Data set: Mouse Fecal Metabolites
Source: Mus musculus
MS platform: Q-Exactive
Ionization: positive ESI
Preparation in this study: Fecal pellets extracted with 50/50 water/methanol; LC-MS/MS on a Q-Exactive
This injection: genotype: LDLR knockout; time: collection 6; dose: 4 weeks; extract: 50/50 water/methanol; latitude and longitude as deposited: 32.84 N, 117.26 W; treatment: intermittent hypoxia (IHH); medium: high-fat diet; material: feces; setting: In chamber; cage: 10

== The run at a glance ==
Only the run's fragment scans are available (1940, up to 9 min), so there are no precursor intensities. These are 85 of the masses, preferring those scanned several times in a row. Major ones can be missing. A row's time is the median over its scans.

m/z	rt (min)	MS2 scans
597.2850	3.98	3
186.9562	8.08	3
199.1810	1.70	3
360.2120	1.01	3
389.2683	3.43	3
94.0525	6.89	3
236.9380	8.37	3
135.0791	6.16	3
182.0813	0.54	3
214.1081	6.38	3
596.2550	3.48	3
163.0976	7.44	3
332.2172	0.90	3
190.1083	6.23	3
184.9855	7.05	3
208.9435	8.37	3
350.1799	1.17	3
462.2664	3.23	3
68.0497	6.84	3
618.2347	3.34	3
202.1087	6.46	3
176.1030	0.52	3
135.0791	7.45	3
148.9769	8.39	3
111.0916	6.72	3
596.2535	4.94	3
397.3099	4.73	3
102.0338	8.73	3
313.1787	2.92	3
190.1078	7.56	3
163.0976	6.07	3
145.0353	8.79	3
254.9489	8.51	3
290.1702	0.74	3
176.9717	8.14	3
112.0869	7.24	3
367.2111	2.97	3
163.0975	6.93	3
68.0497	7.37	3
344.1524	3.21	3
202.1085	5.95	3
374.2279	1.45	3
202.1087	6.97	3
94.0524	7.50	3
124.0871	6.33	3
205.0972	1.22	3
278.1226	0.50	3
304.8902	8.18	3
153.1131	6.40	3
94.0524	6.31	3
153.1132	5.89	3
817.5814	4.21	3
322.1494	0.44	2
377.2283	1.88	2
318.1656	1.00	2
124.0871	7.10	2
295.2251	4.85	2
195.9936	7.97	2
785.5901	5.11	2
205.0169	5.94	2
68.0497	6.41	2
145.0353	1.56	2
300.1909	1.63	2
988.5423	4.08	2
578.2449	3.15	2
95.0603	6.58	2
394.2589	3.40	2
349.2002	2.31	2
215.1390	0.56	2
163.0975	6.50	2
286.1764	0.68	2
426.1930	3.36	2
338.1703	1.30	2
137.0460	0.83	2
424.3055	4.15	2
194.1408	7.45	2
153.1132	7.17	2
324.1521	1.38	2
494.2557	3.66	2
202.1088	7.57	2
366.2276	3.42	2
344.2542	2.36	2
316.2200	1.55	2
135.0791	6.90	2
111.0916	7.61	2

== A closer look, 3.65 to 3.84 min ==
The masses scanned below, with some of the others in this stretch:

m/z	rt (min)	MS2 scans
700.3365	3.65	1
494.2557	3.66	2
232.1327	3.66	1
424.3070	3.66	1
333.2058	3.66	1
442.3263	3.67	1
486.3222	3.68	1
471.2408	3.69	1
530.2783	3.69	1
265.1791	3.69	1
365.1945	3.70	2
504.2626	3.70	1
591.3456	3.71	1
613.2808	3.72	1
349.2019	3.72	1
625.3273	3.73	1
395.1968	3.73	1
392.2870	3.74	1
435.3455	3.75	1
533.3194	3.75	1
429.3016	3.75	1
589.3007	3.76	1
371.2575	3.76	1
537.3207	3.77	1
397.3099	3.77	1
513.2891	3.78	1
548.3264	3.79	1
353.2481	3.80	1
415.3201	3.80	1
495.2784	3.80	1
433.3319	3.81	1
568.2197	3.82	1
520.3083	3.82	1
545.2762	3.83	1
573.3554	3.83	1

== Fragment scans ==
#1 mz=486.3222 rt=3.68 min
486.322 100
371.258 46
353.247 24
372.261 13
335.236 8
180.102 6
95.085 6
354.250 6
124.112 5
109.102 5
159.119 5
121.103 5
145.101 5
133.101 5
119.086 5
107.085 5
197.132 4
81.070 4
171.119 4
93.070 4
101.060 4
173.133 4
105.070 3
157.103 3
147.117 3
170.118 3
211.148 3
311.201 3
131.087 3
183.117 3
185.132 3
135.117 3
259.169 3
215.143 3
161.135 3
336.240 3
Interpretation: Best ion formula, uncertain: C29H44NO5+.
Peak formulas, by exact mass: 81.070 C6H9+; 93.070 C7H9+; 95.085 C7H11+; 101.060 C5H9O2+; 105.070 C8H9+; 107.085 C8H11+; 119.086 C9H11+; 124.112 C8H14N+; 133.101 C10H13+; 135.117 C10H15+; 145.101 C11H13+; 147.117 C11H15+; 170.118 C9H16NO2+; 173.133 C13H17+; 180.102 C10H14NO2+; 183.117 C14H15+; 185.132 C14H17+; 197.132 C15H17+; 211.148 C16H19+; 215.143 C15H19O+; 259.169 C17H23O2+; 311.201 C21H27O2+; 335.236 C24H31O+; 353.247 C24H33O2+; 371.258 C24H35O3+; 486.322 C29H44NO5+ precursor

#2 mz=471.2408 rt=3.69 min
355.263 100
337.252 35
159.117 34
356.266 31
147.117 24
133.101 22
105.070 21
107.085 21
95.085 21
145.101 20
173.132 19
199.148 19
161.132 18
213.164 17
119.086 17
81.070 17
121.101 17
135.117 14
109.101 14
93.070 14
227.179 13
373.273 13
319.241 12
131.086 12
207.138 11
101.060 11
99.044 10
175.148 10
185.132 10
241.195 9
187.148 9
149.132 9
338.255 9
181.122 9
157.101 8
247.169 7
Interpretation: Best ion formula, uncertain: C24H39O7S+. Likely class: Steroids and steroid derivatives.
Peak formulas, by exact mass: 81.070 C6H9+; 93.070 C7H9+; 95.085 C7H11+; 99.044 C5H7O2+; 101.060 C5H9O2+; 105.070 C8H9+; 107.085 C8H11+; 109.101 C8H13+; 119.086 C9H11+; 121.101 C9H13+; 131.086 C10H11+; 133.101 C10H13+; 135.117 C10H15+; 145.101 C11H13+; 147.117 C11H15+; 149.132 C11H17+; 157.101 C12H13+; 159.117 C12H15+; 161.132 C12H17+; 173.132 C13H17+; 175.148 C13H19+; 181.122 C11H17O2+; 185.132 C14H17+; 187.148 C14H19+; 199.148 C15H19+; 207.138 C13H19O2+; 213.164 C16H21+; 227.179 C17H23+; 241.195 C18H25+; 247.169 C16H23O2+; 373.273 C24H37O3+ (loss of H2O4S)

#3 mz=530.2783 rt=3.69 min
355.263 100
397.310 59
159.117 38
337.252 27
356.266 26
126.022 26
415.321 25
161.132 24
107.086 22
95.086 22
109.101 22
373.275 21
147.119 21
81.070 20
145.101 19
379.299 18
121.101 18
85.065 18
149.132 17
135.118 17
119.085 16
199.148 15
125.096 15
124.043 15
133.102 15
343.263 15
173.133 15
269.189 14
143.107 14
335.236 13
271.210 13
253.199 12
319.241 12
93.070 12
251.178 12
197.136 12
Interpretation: Small ions: 173.133 C13H17+, 161.132 C12H17+, 159.117 C12H15+, 149.132 C11H17+, 145.101 C11H13+, 133.102 C10H13+, 121.101 C9H13+, 119.085 C9H11+, 109.101 C8H13+, 107.086 C8H11+, 95.086 C7H11+, 93.070 C7H9+, 81.070 C6H9+.

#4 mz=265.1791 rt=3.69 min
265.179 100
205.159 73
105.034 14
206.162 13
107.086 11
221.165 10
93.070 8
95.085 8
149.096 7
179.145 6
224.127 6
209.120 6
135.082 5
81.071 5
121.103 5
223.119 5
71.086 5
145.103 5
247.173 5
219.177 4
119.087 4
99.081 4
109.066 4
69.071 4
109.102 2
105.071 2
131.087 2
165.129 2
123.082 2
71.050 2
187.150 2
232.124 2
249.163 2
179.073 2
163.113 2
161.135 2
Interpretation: Composition C16H25O3+; not identified further. A better scan would help confirm this.
Peak formulas, by exact mass: 69.071 C5H9+; 71.086 C5H11+; 81.071 C6H9+; 93.070 C7H9+; 95.085 C7H11+; 99.081 C6H11O+; 105.034 C7H5O+; 107.086 C8H11+; 109.066 C7H9O+; 149.096 C10H13O+; 205.159 C14H21O+ (loss of C2H4O2); 265.179 C16H25O3+ precursor

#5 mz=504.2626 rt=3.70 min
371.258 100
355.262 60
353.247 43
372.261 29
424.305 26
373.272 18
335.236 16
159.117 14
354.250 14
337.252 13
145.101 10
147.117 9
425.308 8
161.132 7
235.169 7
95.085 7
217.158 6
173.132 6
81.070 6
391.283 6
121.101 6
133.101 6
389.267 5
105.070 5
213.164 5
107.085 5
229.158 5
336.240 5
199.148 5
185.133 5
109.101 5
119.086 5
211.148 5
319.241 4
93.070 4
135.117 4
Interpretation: Composition C24H42NO8S+; not identified further. A better scan would help confirm this. Much of the strong signal is not assigned to this ion.

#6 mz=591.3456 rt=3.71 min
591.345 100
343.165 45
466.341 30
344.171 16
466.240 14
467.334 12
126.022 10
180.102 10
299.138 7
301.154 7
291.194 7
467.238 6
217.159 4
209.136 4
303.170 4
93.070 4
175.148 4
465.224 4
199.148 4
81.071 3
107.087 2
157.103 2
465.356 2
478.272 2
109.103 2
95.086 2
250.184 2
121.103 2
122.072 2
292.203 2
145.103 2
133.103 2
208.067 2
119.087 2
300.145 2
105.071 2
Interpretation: Small ions: 93.070 C7H9+, 81.071 C6H9+.

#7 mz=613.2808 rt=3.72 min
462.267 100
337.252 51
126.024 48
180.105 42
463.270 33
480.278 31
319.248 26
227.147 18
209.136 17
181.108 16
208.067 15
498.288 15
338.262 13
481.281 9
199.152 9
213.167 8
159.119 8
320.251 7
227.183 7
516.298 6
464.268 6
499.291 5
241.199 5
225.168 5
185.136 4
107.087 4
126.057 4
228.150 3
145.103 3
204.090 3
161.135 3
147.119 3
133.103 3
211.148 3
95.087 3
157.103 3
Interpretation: Tentatively 3-Sulfocholyltaurine, CC(CCC(=O)NCCS(=O)(=O)O)C1CCC2C3C(O)CC4CC(OS(=O)(=O)O)CCC4(C)C3CC(O)C12C or a related isomer (C26H45NO10S2, [M+NH4]+). Likely class: Steroids and steroid derivatives.
Ranked candidates for C26H45NO10S2 [M+NH4]+: 3-Sulfocholyltaurine, CC(CCC(=O)NCCS(=O)(=O)O)C1CCC2C3C(O)CC4CC(OS(=O)(=O)O)CCC4(C)C3CC(O)C12C 0.28; CC(CCC(=O)NCCS(=O)(=O)O)C1CCC2C3C(OS(=O)(=O)O)CC4CC(O)CCC4(C)C3CC(O)C12C 0.14; CC(CCC(=O)NCCS(=O)(=O)O)C1CCC2C3C(O)CC4CC(O)CCC4(C)C3CC(OS(=O)(=O)O)C12C (in silico) 0.03; other 0.55
Peak formulas, by exact mass: 126.024 C5H6N2S+•; 159.119 C9H19S+; 180.105 C7H18NO2S+; 185.136 C11H21S+; 199.152 C12H23S+; 208.067 C10H12N2OS+•; 209.136 C13H21S+; 213.167 C13H25S+; 225.168 C14H25S+; 227.147 C13H23OS+; 227.183 C14H27S+; 241.199 C15H29S+; 462.267 C22H40NO9+; 464.268 C22H42NO7S+; 480.278 C22H42NO10+; 516.298 C26H46NO7S+ (loss of H3NO3S)

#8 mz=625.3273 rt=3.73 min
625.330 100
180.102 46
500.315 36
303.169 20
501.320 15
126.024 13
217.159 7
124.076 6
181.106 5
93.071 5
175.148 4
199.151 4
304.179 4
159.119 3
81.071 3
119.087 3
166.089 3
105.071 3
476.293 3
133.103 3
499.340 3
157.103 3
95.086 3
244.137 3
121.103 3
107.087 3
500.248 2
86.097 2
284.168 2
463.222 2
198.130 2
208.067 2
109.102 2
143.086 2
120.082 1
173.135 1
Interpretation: Small ions: 107.087 C8H11+, 95.086 C7H11+, 86.097 C5H12N+, 81.071 C6H9+.

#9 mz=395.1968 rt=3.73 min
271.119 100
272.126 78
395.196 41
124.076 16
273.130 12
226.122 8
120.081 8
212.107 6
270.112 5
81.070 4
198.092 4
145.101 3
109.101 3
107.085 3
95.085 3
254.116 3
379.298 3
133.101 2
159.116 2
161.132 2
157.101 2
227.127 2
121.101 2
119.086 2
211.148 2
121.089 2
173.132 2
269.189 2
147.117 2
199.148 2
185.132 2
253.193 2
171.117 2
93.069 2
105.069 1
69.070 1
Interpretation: Best ion formula, uncertain: C23H27N2O4+.
Peak formulas, by exact mass: 81.070 C6H9+; 120.081 C8H10N+; 124.076 C7H10NO+; 212.107 C14H14NO+; 226.122 C15H16NO+; 270.112 C16H16NO3+; 271.119 C16H17NO3+•; 272.126 C16H18NO3+; 395.196 C23H27N2O4+ precursor

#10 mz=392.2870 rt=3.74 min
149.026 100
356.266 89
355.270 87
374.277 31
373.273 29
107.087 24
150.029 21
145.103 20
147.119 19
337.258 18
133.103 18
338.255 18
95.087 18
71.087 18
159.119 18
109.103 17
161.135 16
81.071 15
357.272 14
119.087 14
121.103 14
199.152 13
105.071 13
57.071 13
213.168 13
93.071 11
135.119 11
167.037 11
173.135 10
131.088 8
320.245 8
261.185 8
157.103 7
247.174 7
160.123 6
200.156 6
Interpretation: Composition C24H39O4+; not identified further. The selected precursor is its M+1 isotope peak.

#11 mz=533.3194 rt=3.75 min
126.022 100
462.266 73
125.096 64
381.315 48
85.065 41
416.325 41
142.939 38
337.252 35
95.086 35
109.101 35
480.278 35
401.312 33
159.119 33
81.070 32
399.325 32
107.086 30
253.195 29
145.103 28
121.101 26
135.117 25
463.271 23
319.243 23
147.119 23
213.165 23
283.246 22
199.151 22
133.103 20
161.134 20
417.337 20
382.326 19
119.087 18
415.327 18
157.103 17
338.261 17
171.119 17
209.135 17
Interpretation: Small ions: 135.117 C10H15+, 121.101 C9H13+, 109.101 C8H13+, 107.086 C8H11+, 95.086 C7H11+, 81.070 C6H9+.

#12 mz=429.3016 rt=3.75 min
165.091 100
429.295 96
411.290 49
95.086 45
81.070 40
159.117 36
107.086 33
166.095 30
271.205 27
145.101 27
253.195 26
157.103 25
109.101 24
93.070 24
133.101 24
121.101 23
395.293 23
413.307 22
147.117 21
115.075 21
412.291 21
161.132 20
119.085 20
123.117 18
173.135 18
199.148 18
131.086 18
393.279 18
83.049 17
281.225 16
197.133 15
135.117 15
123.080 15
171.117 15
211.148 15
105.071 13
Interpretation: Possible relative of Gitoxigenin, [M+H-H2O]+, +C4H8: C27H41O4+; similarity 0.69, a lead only. Ranked ion formulas (unconfirmed): C27H41O4+ 0.73. Assuming C27H41O4+: fragment formulas: 411.290 C27H39O3+, 393.279 C27H37O2+, 281.225 C21H29+, 271.205 C19H27O+, 253.195 C19H25+, 211.148 C16H19+, 199.148 C15H19+, 197.133 C15H17+, 171.117 C13H15+, 165.091 C10H13O2+, 161.132 C12H17+, 159.117 C12H15+, 147.117 C11H15+, 145.101 C11H13+, 135.117 C10H15+, 133.101 C10H13+, 131.086 C10H11+, 123.117 C9H15+, 123.080 C8H11O+, 121.101 C9H13+, 119.085 C9H11+, 115.075 C6H11O2+, 109.101 C8H13+, 107.086 C8H11+, 95.086 C7H11+, 93.070 C7H9+, 83.049 C5H7O+, 81.070 C6H9+. Precursor loses H2O to 411.290.

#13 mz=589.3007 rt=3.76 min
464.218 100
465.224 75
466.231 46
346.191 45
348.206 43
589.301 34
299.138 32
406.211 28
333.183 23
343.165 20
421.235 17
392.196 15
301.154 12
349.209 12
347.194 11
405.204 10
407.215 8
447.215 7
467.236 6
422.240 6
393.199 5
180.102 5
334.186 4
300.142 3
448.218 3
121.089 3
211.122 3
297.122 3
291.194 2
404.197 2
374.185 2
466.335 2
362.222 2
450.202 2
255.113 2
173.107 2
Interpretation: C33H41N4O6+; most likely C33H40N4O6 as [M+H]+. No structure assigned.
Ranked candidates for C33H40N4O6 [M+H]+: CC=C1C(=CC2=NC(=Cc3[nH]c(CC4NC(=O)C(CC)=C4C)c(C)c3CCC(=O)O)C(CCC(=O)O)=C2C)NC(=O)C1C (in silico) 0.13; other 0.87
Peak formulas, by exact mass: 180.102 C10H14NO2+; 299.138 C17H19N2O3+; 301.154 C17H21N2O3+; 333.183 C18H25N2O4+; 343.165 C19H23N2O4+; 346.191 C22H24N3O+; 348.206 C22H26N3O+; 392.196 C23H26N3O3+; 406.211 C24H28N3O3+; 447.215 C28H31O5+; 464.218 C26H30N3O5+; 465.224 C26H31N3O5+•; 466.231 C26H32N3O5+; 589.301 C33H41N4O6+ precursor

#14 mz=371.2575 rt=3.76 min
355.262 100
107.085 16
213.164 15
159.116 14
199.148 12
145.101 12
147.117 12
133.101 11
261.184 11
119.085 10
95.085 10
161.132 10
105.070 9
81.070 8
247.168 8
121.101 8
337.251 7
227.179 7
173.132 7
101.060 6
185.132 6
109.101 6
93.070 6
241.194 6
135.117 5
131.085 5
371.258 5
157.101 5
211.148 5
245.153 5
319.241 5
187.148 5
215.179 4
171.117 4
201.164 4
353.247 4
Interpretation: Composition C24H35O3+; not identified further.
Peak formulas, by exact mass: 81.070 C6H9+; 93.070 C7H9+; 95.085 C7H11+; 101.060 C5H9O2+; 105.070 C8H9+; 107.085 C8H11+; 109.101 C8H13+; 119.085 C9H11+; 121.101 C9H13+; 131.085 C10H11+; 133.101 C10H13+; 135.117 C10H15+; 145.101 C11H13+; 147.117 C11H15+; 157.101 C12H13+; 159.116 C12H15+; 161.132 C12H17+; 171.117 C13H15+; 173.132 C13H17+; 185.132 C14H17+; 187.148 C14H19+; 199.148 C15H19+; 211.148 C16H19+; 213.164 C16H21+; 215.179 C16H23+; 227.179 C17H23+; 241.194 C18H25+; 245.153 C16H21O2+; 247.168 C16H23O2+; 261.184 C17H25O2+; 371.258 C24H35O3+ precursor

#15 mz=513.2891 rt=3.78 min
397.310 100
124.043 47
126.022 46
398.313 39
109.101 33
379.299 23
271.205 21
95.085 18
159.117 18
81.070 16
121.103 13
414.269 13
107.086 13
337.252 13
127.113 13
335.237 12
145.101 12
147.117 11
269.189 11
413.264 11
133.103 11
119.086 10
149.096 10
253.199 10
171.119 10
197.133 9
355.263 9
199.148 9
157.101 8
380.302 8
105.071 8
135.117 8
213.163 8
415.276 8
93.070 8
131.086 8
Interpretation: Best ion formula, uncertain: C27H45O7S+. This ion alone may not settle the call.

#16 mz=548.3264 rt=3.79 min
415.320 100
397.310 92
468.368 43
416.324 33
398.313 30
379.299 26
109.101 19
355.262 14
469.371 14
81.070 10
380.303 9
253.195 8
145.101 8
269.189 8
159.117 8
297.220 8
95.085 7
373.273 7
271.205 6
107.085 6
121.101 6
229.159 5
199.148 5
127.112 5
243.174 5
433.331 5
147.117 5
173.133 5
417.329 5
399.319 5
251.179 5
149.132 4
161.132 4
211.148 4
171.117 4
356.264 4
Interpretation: Best ion formula, uncertain: C27H50NO8S+.

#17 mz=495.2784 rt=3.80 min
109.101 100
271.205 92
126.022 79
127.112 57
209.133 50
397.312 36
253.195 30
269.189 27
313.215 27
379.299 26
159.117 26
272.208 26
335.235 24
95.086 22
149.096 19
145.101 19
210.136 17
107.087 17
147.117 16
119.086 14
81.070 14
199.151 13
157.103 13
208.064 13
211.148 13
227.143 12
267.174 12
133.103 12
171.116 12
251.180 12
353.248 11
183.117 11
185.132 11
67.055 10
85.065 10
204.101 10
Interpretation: Small ions: 171.116 C13H15+, 159.117 C12H15+, 147.117 C11H15+, 145.101 C11H13+, 119.086 C9H11+, 109.101 C8H13+, 95.086 C7H11+, 81.070 C6H9+, 67.055 C5H7+.

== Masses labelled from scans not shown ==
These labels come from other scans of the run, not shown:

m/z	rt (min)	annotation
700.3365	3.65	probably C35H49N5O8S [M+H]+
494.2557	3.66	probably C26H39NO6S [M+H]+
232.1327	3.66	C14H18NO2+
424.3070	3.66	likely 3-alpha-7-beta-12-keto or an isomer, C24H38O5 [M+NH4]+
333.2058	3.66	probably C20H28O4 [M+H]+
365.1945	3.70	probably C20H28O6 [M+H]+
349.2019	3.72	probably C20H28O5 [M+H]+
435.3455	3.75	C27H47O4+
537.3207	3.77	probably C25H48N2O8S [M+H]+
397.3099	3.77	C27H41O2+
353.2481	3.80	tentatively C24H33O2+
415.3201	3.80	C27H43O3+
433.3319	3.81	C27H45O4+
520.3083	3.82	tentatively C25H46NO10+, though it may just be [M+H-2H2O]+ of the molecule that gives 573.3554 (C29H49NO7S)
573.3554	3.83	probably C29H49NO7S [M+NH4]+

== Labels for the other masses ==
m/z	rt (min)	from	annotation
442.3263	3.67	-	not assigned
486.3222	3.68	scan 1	tentatively C29H44NO5+
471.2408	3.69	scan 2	tentatively C24H39O7S+
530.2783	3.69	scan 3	not assigned
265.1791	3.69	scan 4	probably C16H25O3+
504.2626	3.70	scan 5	probably C24H42NO8S+ (the spectrum may be mixed)
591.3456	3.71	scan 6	not assigned
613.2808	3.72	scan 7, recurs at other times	tentatively 3-Sulfocholyltaurine or an isomer, C26H45NO10S2 [M+NH4]+ (perhaps background, or a peak's tail)
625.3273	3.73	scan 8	not assigned
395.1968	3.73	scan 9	tentatively C23H27N2O4+
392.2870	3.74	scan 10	perhaps an isotope peak of C24H39O4+
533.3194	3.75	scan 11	not assigned
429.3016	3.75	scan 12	not assigned
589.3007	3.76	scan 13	probably C33H40N4O6 [M+H]+
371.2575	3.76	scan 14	C24H35O3+
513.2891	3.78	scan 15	tentatively C27H45O7S+
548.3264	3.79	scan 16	tentatively C27H50NO8S+
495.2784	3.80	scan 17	not assigned
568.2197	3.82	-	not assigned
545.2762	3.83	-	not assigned